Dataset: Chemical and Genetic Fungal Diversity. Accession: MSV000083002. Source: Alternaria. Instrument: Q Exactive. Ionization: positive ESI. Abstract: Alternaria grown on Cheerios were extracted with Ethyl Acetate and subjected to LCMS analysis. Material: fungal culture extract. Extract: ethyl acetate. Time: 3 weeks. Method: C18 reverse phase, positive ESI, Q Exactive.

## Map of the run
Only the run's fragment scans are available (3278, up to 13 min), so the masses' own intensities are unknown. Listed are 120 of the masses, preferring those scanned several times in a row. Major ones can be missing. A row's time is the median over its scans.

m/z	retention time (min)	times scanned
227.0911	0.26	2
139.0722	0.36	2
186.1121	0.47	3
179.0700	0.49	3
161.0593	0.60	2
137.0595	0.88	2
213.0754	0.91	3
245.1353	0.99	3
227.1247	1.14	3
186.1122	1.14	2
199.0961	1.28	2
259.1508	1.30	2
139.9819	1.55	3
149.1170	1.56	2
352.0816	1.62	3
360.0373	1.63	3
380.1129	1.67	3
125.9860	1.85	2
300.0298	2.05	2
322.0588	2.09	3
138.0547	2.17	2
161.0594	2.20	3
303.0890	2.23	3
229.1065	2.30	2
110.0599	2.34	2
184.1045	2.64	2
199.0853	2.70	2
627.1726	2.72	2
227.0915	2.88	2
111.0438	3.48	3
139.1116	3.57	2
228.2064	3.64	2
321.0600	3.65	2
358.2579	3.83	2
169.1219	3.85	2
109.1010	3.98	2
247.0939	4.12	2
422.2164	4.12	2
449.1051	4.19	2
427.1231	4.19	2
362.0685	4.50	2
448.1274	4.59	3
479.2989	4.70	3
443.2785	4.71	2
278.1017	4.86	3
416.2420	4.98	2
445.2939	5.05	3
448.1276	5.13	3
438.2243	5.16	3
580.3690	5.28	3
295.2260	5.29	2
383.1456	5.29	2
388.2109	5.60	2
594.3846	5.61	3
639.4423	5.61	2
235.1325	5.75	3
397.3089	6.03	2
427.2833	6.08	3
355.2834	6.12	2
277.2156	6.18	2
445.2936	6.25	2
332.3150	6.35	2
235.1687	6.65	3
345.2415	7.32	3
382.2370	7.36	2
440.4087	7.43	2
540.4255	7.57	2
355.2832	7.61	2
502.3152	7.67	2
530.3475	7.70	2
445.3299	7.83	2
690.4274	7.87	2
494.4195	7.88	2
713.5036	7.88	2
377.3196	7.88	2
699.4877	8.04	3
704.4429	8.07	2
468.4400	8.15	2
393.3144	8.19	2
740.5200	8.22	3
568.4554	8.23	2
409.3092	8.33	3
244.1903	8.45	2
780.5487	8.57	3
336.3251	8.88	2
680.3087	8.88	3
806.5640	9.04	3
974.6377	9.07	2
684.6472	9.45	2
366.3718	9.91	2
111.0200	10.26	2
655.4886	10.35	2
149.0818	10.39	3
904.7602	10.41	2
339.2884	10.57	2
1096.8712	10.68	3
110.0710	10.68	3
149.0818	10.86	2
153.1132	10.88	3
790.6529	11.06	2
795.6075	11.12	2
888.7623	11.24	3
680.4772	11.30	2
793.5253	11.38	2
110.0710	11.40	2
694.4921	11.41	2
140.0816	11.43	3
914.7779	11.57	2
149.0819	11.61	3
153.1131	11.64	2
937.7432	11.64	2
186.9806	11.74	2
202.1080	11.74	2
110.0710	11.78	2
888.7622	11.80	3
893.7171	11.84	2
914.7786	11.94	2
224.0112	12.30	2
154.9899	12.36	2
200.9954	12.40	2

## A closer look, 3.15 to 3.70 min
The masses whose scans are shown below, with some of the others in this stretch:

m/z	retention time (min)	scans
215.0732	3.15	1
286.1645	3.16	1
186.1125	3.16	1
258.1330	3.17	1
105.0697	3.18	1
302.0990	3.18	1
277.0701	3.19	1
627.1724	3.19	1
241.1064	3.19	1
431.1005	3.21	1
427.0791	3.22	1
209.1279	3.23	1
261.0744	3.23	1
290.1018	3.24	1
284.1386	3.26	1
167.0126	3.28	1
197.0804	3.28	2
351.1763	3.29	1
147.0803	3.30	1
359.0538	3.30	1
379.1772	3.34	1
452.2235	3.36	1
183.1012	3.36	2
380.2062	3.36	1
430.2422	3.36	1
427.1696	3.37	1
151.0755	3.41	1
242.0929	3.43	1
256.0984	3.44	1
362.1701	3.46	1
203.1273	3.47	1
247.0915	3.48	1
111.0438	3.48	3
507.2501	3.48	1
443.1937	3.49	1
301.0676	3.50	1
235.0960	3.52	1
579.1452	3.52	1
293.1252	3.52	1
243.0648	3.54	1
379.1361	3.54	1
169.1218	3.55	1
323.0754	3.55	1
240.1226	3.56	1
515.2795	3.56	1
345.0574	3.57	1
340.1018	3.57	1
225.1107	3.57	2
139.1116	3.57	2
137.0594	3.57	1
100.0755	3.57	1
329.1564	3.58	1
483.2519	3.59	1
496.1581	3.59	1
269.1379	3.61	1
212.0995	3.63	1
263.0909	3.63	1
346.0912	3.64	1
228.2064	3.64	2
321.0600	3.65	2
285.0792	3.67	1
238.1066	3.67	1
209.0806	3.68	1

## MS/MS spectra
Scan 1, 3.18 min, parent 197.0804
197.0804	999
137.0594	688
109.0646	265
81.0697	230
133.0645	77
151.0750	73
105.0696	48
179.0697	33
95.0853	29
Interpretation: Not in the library, but it fragments like Terrein (CCCC1CC(=O)C(=O)C1=O) offset by +42.0106 = +C2H2O. (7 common, 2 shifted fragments) So [M+H]+ of C10H12O4. Probably an acetyl group added; the site is not known. Treat the relationship as a lead only.
Peak assignments:
197.0804 C10H13O4+ precursor
179.0697 C10H11O3+ (loss of H2O)
151.0750 C9H11O2+ (loss of CH2O2)
137.0594 C8H9O2+ (loss of C2H4O2)
133.0645 C9H9O+ (loss of CH2O2 + H2O)
109.0646 C7H9O+ (loss of C3H4O3)
81.0697 C6H9+ (loss of C4H4O4)

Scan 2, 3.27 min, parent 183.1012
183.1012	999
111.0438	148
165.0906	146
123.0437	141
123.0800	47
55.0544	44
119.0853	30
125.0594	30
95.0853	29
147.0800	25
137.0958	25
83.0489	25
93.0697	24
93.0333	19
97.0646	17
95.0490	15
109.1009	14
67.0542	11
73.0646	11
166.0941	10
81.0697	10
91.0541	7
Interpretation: Ion formula C10H15O3+; adduct and structure open. Confidence 1.00.
Peak assignments:
183.1012 C10H15O3+ precursor
165.0906 C10H13O2+ (loss of H2O)
147.0800 C10H11O+ (loss of 2 H2O)
137.0958 C9H13O+ (loss of CH2O2)
125.0594 C7H9O2+ (loss of C3H6O)
123.0800 C8H11O+ (loss of C2H4O2)
123.0437 C7H7O2+ (loss of C3H8O)
119.0853 C9H11+ (loss of CH2O2 + H2O)
111.0438 C6H7O2+ (loss of C4H8O)
109.1009 C8H13+ (loss of C2H2O3)
97.0646 C6H9O+ (loss of C4H6O2)
95.0853 C7H11+ (loss of C3H4O3)
95.0490 C6H7O+ (loss of C4H8O2)
93.0697 C7H9+ (loss of C3H6O3)
93.0333 C6H5O+ (loss of C4H10O2)
91.0541 C7H7+ (loss of C3H8O3)
83.0489 C5H7O+ (loss of C5H8O2)
81.0697 C6H9+ (loss of C4H6O3)
73.0646 C4H9O+ (loss of C6H6O2)
67.0542 C5H7+ (loss of C5H8O3)
55.0544 C4H7+ (loss of C6H8O3)

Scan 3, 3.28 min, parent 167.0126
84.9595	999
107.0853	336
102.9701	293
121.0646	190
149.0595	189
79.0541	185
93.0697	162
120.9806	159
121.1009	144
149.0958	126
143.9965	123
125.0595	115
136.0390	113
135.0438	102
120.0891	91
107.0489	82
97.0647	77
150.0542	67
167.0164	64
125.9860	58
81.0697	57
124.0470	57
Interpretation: Likely inorganic or metal-containing ion. A better scan would help confirm this. Confidence 0.78.

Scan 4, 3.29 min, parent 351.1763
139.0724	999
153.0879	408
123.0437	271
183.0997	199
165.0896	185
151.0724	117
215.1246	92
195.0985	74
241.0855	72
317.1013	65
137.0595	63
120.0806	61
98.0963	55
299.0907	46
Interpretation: Ion formula probably C17H28NaO6+. This ion alone may not settle the call. Confidence 0.65.
Peak assignments:
215.1246 C9H20NaO4+ (loss of C8H8O2)
195.0985 C9H16NaO3+ (loss of C8H12O3)
183.0997 C8H16NaO3+ (loss of C9H12O3)
153.0879 C7H14NaO2+ (loss of C10H14O4)
151.0724 C7H12NaO2+
139.0724 C6H12NaO2+
137.0595 C8H9O2+
123.0437 C7H7O2+

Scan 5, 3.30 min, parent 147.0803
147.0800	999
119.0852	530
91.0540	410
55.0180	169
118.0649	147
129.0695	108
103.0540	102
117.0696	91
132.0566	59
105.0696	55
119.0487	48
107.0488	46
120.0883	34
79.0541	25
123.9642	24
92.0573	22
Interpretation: Ion formula C10H11O+; adduct and structure open. Confidence 1.00.
Peak assignments:
147.0800 C10H11O+ precursor
132.0566 C9H8O+•
129.0695 C10H9+ (loss of H2O)
119.0852 C9H11+ (loss of CO)
119.0487 C8H7O+ (loss of C2H4)
117.0696 C9H9+ (loss of CH2O)
107.0488 C7H7O+ (loss of C3H4)
105.0696 C8H9+ (loss of C2H2O)
103.0540 C8H7+ (loss of C2H4O)
91.0540 C7H7+ (loss of C3H4O)
79.0541 C6H7+ (loss of C4H4O)
55.0180 C3H3O+ (loss of C7H8)

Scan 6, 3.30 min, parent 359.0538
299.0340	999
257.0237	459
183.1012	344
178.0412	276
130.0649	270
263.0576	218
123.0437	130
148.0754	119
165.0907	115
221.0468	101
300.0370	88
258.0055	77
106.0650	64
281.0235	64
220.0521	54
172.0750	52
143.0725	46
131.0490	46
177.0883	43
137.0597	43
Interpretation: C15H17Cl2N2O4+; most likely C15H16Cl2N2O4 as [M+H]+. No structure assigned. Confidence 0.91.
Peak assignments:
299.0340 C13H13Cl2N2O2+ (loss of C2H4O2)
281.0235 C13H11Cl2N2O+ (loss of C2H6O3)
263.0576 C13H12ClN2O2+ (loss of C2H5ClO2)
257.0237 C11H11Cl2N2O+ (loss of C4H6O3)
221.0468 C11H10ClN2O+ (loss of C4H7ClO3)
220.0521 C12H11ClNO+ (loss of C3H6ClNO3)
183.1012 C10H15O3+ (loss of C5H2Cl2N2O)
178.0412 C10H9ClN+ (loss of C5H8ClNO4)
172.0750 C11H10NO+ (loss of C4H7Cl2NO3)
165.0907 C10H13O2+ (loss of C5H4Cl2N2O2)
148.0754 C9H10NO+
137.0597 C8H9O2+
131.0490 C9H7O+
130.0649 C9H8N+
123.0437 C7H7O2+
106.0650 C7H8N+

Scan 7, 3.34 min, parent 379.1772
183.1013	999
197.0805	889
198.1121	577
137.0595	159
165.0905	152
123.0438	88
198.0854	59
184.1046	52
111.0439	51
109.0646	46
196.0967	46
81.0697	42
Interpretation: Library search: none. Ranked ion formulas (unconfirmed): C19H28N2O4P+ 0.41. By mass alone: 123.0438 C7H7O2+, 111.0439 C6H7O2+.

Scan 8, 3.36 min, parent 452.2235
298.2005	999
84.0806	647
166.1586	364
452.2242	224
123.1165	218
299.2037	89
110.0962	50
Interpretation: Tentatively COC(=O)CCC(=O)OCCN1C(C)(C)CC(OC(=O)CCC(=O)OC)CC1(C)C (C21H35NO8, [M+Na]+). Confidence 0.52.
Structure candidates for C21H35NO8 [M+Na]+, most likely first:
COC(=O)CCC(=O)OCCN1C(C)(C)CC(OC(=O)CCC(=O)OC)CC1(C)C: 0.52
not listed: 0.48
Peak assignments:
452.2242 C21H35NNaO8+ precursor
298.2005 C16H28NO4+ (loss of C5H7NaO4)
166.1586 C11H20N+
123.1165 C9H15+
110.0962 C7H12N+
84.0806 C5H10N+

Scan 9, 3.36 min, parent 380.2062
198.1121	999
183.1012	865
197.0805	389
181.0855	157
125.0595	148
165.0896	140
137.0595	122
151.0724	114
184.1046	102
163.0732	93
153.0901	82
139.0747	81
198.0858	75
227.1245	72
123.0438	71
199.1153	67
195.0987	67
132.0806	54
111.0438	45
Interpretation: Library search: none. Formula: undetermined. By mass alone: 132.0806 C9H10N+, 125.0595 C7H9O2+, 123.0438 C7H7O2+.

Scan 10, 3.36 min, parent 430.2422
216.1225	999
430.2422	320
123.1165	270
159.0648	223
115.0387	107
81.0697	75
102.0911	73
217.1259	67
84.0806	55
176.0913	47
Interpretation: Elutes with scan 8, and together they fit one molecule, C21H35NO8, as [M+Na]+ there and [M+H]+ here. The ion is then C21H36NO8+.
Peak assignments:
430.2422 C21H36NO8+ precursor
216.1225 C10H18NO4+
176.0913 C7H14NO4+
159.0648 C7H11O4+
123.1165 C9H15+
115.0387 C5H7O3+
102.0911 C5H12NO+
84.0806 C5H10N+
81.0697 C6H9+

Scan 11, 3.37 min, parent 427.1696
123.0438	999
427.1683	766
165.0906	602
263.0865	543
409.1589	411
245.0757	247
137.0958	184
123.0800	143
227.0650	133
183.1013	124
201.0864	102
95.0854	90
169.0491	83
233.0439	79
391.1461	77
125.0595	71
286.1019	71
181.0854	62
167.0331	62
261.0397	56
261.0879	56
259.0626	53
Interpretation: Ion formula probably C19H27N2O9+. This ion alone may not settle the call. Confidence 0.58.
Peak assignments:
427.1683 C19H27N2O9+ precursor
409.1589 C19H25N2O8+ (loss of H2O)
263.0865 C9H15N2O7+ (loss of C10H12O2)
245.0757 C9H13N2O6+ (loss of C10H14O3)
233.0439 C12H9O5+ (loss of C7H18N2O4)
227.0650 C9H11N2O5+
201.0864 C8H13N2O4+
183.1013 C10H15O3+
181.0854 C10H13O3+
169.0491 C8H9O4+
167.0331 C8H7O4+
165.0906 C10H13O2+
137.0958 C9H13O+
125.0595 C7H9O2+
123.0800 C8H11O+
123.0438 C7H7O2+
95.0854 C7H11+

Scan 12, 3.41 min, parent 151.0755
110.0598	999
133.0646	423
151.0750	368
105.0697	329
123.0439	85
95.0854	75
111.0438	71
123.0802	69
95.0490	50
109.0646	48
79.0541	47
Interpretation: Ion formula C9H11O2+; adduct and structure open.

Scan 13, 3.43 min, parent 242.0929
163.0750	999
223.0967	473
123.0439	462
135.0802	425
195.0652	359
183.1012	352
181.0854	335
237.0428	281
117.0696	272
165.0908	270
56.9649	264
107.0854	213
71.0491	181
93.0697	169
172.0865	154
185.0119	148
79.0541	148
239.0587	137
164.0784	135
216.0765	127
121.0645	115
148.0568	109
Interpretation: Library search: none. Formula: undetermined. By mass alone: 172.0865 C10H10N3+, 165.0908 C10H13O2+, 135.0802 C9H11O+, 123.0439 C7H7O2+, 121.0645 C8H9O+, 117.0696 C9H9+, 107.0854 C8H11+, 93.0697 C7H9+, 79.0541 C6H7+, 71.0491 C4H7O+.

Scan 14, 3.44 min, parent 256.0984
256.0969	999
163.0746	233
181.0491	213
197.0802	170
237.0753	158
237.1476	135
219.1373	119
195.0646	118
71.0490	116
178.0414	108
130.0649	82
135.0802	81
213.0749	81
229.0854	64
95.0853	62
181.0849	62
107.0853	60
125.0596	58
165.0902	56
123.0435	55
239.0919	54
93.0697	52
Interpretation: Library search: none. Formula: undetermined. By mass alone: 135.0802 C9H11O+, 130.0649 C9H8N+, 125.0596 C7H9O2+, 123.0435 C7H7O2+, 107.0853 C8H11+, 95.0853 C7H11+, 93.0697 C7H9+, 71.0490 C4H7O+.

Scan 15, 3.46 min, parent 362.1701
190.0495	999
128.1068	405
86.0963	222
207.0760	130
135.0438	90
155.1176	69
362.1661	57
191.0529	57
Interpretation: Ion formula probably C18H24N3O5+. Confidence 0.51.
Peak assignments:
362.1661 C18H24N3O5+ precursor
207.0760 C10H11N2O3+ (loss of C8H13NO2)
190.0495 C10H8NO3+ (loss of C8H16N2O2)
155.1176 C8H15N2O+
135.0438 C8H7O2+
128.1068 C7H14NO+
86.0963 C5H12N+

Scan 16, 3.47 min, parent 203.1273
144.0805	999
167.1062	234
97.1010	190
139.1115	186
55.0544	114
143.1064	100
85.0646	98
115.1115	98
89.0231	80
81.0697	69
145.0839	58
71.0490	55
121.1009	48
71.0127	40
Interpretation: C10H19O4+; most likely C10H18O4 as [M+H]+. No structure assigned. Much of the strong signal is not assigned to this ion.

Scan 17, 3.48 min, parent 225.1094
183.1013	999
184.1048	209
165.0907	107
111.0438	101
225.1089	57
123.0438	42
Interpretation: Ion formula probably C10H18NaO4+. This ion alone may not settle the call. Confidence 0.75.
Peak assignments:
225.1089 C10H18NaO4+ precursor
183.1013 C10H15O3+
165.0907 C10H13O2+
123.0438 C7H7O2+
111.0438 C6H7O2+

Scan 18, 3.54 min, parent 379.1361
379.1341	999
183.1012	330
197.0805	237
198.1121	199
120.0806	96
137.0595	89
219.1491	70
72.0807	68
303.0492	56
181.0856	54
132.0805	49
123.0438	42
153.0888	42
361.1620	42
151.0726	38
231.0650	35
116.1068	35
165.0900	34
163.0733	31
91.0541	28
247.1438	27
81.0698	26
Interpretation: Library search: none. Formula: undetermined. By mass alone: 137.0595 C8H9O2+, 132.0805 C9H10N+, 123.0438 C7H7O2+, 120.0806 C8H10N+, 116.1068 C6H14NO+, 91.0541 C7H7+, 81.0698 C6H9+, 72.0807 C4H10N+.

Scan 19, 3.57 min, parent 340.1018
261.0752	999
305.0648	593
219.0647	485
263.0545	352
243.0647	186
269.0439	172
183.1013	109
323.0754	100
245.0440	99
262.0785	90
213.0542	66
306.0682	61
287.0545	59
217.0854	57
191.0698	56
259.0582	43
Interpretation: Ion formula C15H18NO8+; adduct and structure open. Confidence 1.00.
Peak assignments:
323.0754 C15H15O8+ (loss of NH3)
305.0648 C15H13O7+ (loss of H2O + NH3)
287.0545 C15H11O6+ (loss of 2 H2O + NH3)
269.0439 C15H9O5+
263.0545 C13H11O6+ (loss of C2H7NO2)
261.0752 C14H13O5+ (loss of CH5NO3)
245.0440 C13H9O5+
243.0647 C14H11O4+
219.0647 C12H11O4+ (loss of C3H7NO4)
217.0854 C13H13O3+ (loss of C2H5NO5)
213.0542 C13H9O3+
191.0698 C11H11O3+ (loss of C4H7NO5)
183.1013 C10H15O3+ (loss of C5H3NO5)

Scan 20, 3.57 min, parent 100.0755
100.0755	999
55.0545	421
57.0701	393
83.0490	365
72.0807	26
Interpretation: Ion formula C5H10NO+; adduct and structure open. Confidence 1.00.
Peak assignments:
100.0755 C5H10NO+ precursor
83.0490 C5H7O+ (loss of NH3)
72.0807 C4H10N+ (loss of CO)
57.0701 C4H9+ (loss of HNCO)
55.0545 C4H7+ (loss of CH3NO)

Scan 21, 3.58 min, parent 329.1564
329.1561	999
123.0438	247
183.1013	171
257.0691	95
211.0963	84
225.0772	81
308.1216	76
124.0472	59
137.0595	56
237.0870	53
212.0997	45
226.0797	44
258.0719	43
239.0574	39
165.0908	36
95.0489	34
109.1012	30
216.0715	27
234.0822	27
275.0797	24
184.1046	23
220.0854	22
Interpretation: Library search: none. Formula: undetermined. By mass alone: 165.0908 C10H13O2+, 123.0438 C7H7O2+, 109.1012 C8H13+, 95.0489 C6H7O+.

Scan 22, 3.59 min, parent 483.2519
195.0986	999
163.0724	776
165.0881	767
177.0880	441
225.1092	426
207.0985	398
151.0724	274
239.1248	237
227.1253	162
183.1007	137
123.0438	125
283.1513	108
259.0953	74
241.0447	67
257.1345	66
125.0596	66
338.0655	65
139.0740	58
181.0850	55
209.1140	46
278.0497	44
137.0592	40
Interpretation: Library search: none. Formula: undetermined. By mass alone: 125.0596 C7H9O2+, 123.0438 C7H7O2+.

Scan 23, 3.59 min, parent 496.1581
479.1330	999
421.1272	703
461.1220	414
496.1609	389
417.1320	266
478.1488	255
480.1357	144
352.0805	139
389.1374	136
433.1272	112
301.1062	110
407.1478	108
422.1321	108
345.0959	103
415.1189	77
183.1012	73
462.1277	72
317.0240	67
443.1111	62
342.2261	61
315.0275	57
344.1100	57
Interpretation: Ion formula C26H26NO9+; adduct and structure open. Confidence 0.93.
Peak assignments:
496.1609 C26H26NO9+ precursor
479.1330 C26H23O9+ (loss of NH3)
478.1488 C26H24NO8+ (loss of H2O)
461.1220 C26H21O8+ (loss of H2O + NH3)
443.1111 C26H19O7+ (loss of 2 H2O + NH3)
433.1272 C25H21O7+ (loss of CH5NO2)
421.1272 C24H21O7+ (loss of C2H5NO2)
417.1320 C25H21O6+ (loss of CH5NO3)
407.1478 C24H23O6+ (loss of C2H3NO3)
389.1374 C24H21O5+ (loss of C2H5NO4)
352.0805 C19H14NO6+ (loss of C7H12O3)
345.0959 C18H17O7+ (loss of C8H9NO2)
301.1062 C17H17O5+ (loss of C9H9NO4)
183.1012 C10H15O3+

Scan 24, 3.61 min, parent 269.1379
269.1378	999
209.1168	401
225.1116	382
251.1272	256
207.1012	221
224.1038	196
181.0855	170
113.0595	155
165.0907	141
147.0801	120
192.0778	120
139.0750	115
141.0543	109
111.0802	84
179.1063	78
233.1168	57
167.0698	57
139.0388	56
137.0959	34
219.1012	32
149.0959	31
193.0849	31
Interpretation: Ion formula C14H21O5+; adduct and structure open. Confidence 1.00.
Peak assignments:
269.1378 C14H21O5+ precursor
251.1272 C14H19O4+ (loss of H2O)
233.1168 C14H17O3+ (loss of 2 H2O)
225.1116 C12H17O4+ (loss of C2H4O)
224.1038 C12H16O4+•
219.1012 C13H15O3+
209.1168 C12H17O3+ (loss of C2H4O2)
207.1012 C12H15O3+ (loss of C2H6O2)
193.0849 C11H13O3+ (loss of C3H8O2)
192.0778 C11H12O3+•
181.0855 C10H13O3+ (loss of C4H8O2)
179.1063 C11H15O2+ (loss of C3H6O3)
167.0698 C9H11O3+ (loss of C5H10O2)
165.0907 C10H13O2+ (loss of C4H8O3)
149.0959 C10H13O+ (loss of C4H8O4)
147.0801 C10H11O+ (loss of C4H10O4)
141.0543 C7H9O3+ (loss of C7H12O2)
139.0750 C8H11O2+ (loss of C6H10O3)
139.0388 C7H7O3+ (loss of C7H14O2)
137.0959 C9H13O+ (loss of C5H8O4)
113.0595 C6H9O2+ (loss of C8H12O3)
111.0802 C7H11O+ (loss of C7H10O4)

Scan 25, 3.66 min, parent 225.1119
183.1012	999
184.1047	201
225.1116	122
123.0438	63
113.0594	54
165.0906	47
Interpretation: Ion formula C12H17O4+; adduct and structure open. Confidence 1.00.
Peak assignments:
225.1116 C12H17O4+ precursor
183.1012 C10H15O3+ (loss of C2H2O)
165.0906 C10H13O2+ (loss of C2H4O2)
123.0438 C7H7O2+ (loss of C5H10O2)
113.0594 C6H9O2+ (loss of C6H8O2)

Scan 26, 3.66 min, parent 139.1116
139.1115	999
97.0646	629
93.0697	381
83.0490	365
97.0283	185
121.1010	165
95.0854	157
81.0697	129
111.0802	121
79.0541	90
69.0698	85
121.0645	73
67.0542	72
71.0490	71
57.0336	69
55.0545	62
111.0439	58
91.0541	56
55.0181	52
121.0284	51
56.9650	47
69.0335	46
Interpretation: Ion formula C9H15O+; adduct and structure open. Confidence 1.00.
Peak assignments:
139.1115 C9H15O+ precursor
121.1010 C9H13+ (loss of H2O)
111.0802 C7H11O+ (loss of C2H4)
97.0646 C6H9O+ (loss of C3H6)
95.0854 C7H11+ (loss of C2H4O)
93.0697 C7H9+ (loss of C2H6O)
91.0541 C7H7+
83.0490 C5H7O+ (loss of C4H8)
81.0697 C6H9+ (loss of C3H6O)
79.0541 C6H7+ (loss of C3H8O)
71.0490 C4H7O+ (loss of C5H8)
69.0698 C5H9+ (loss of C4H6O)
69.0335 C4H5O+ (loss of C5H10)
67.0542 C5H7+ (loss of C4H8O)
57.0336 C3H5O+ (loss of C6H10)
55.0545 C4H7+ (loss of C5H8O)
55.0181 C3H3O+ (loss of C6H12)

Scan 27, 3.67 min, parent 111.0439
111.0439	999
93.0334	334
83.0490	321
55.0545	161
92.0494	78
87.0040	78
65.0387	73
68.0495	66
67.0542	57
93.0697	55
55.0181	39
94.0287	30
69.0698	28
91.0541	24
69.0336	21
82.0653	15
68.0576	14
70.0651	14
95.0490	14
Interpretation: C6H7O2+; most likely C6H6O2 as [M+H]+. No structure assigned. Confidence 0.92.
Structure candidates for C6H6O2 [M+H]+, most likely first:
cyclohex-3-ene-1,2-dione, O=C1C=CCCC1=O: 0.04
2-methylidenecyclopentane-1,3-dione, C=C1C(=O)CCC1=O: 0.03
2-ethenyl-2H-furan-5-one, C=CC1C=CC(=O)O1: 0.03
not listed: 0.90
Peak assignments:
111.0439 C6H7O2+ precursor
93.0334 C6H5O+ (loss of H2O)
83.0490 C5H7O+ (loss of CO)
69.0336 C4H5O+ (loss of C2H2O)
67.0542 C5H7+ (loss of CO2)
65.0387 C5H5+ (loss of CH2O2)
55.0545 C4H7+ (loss of C2O2)
55.0181 C3H3O+ (loss of C3H4O)

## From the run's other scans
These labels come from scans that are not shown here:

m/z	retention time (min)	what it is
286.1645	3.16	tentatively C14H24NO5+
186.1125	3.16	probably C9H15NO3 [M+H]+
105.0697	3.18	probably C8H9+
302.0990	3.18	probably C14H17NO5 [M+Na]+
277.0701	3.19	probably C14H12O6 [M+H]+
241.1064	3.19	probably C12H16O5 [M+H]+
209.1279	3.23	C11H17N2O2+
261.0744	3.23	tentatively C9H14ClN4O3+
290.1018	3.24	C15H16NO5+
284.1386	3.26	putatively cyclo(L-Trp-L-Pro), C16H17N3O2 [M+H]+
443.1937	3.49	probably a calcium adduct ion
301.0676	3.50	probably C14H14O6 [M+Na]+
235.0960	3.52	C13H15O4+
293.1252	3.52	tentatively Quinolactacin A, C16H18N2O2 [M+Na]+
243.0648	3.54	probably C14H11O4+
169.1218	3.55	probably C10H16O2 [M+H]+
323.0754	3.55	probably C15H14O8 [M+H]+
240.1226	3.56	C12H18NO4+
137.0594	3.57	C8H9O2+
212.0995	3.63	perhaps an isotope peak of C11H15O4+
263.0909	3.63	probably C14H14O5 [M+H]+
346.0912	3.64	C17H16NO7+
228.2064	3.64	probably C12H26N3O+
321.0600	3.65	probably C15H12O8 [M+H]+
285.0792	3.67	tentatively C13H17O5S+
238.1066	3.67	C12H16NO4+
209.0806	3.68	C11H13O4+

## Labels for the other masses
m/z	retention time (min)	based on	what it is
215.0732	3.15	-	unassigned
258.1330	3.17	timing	probably [M+NH4]+ of the molecule that gives 241.1064 (C12H16O5)
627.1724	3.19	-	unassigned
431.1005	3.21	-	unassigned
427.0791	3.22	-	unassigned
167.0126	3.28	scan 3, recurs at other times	probably an inorganic or metal-containing ion (perhaps background, or a peak's tail)
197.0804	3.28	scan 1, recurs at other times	probably C10H12O4 [M+H]+ (perhaps background, or a peak's tail)
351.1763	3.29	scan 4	tentatively C17H28NaO6+
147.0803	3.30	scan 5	C10H11O+
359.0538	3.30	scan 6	probably C15H16Cl2N2O4 [M+H]+
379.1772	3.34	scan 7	unassigned
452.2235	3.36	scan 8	tentatively COC(=O)CCC(=O)OCCN1C(C)(C)CC(OC(=O)CCC(=O)OC)CC1(C)C, C21H35NO8 [M+Na]+, usually a lab contaminant
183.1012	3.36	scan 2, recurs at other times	C10H15O3+ (perhaps background, or a peak's tail)
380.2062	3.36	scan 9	unassigned
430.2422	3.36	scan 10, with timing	probably [M+H]+ of the molecule that gives 452.2235 (C21H35NO8), usually a lab contaminant
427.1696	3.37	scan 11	tentatively C19H27N2O9+
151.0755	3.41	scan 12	probably C9H11O2+
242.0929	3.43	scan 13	unassigned
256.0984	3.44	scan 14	unassigned
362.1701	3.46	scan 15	tentatively C18H24N3O5+
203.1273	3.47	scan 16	probably C10H18O4 [M+H]+ (the spectrum may be mixed)
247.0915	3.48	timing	probably [M+2Na-H]+ of the molecule that gives 203.1273 (C10H18O4)
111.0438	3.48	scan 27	probably C6H6O2 [M+H]+
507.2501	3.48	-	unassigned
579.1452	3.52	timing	probably [2M+Na]+ of the molecule that gives 301.0676 (C14H14O6)
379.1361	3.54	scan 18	unassigned
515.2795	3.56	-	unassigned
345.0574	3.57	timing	probably [M+Na]+ of the molecule that gives 323.0754 (C15H14O8)
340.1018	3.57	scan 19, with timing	probably [M+NH4]+ of the molecule that gives 323.0754 (C15H14O8)
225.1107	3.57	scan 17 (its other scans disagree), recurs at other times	tentatively C10H18NaO4+ (perhaps background, or a peak's tail)
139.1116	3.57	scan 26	C9H15O+
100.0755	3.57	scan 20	C5H10NO+
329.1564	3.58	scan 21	unassigned
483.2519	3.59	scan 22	unassigned
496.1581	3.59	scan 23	C26H26NO9+
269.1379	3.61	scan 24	C14H21O5+

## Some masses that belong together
- At 3.19 min, 2 masses probably come from one molecule, C12H16O5: 241.1064 [M+H]+ and 258.1330 [M+NH4]+.
- At 3.36 min, 2 masses probably come from one molecule, tentatively COC(=O)CCC(=O)OCCN1C(C)(C)CC(OC(=O)CCC(=O)OC)CC1(C)C (C21H35NO8), usually a lab contaminant: 452.2235 [M+Na]+ and 430.2422 [M+H]+.
- At 3.47 min, 2 masses probably come from one molecule, C10H18O4: 203.1273 [M+H]+ and 247.0915 [M+2Na-H]+.
- At 3.50 min, 2 masses probably come from one molecule, C14H14O6: 301.0676 [M+Na]+ and 579.1452 [2M+Na]+.
- At 3.55 min, 3 masses probably come from one molecule, C15H14O8: 323.0754 [M+H]+, 345.0574 [M+Na]+ and 340.1018 [M+NH4]+.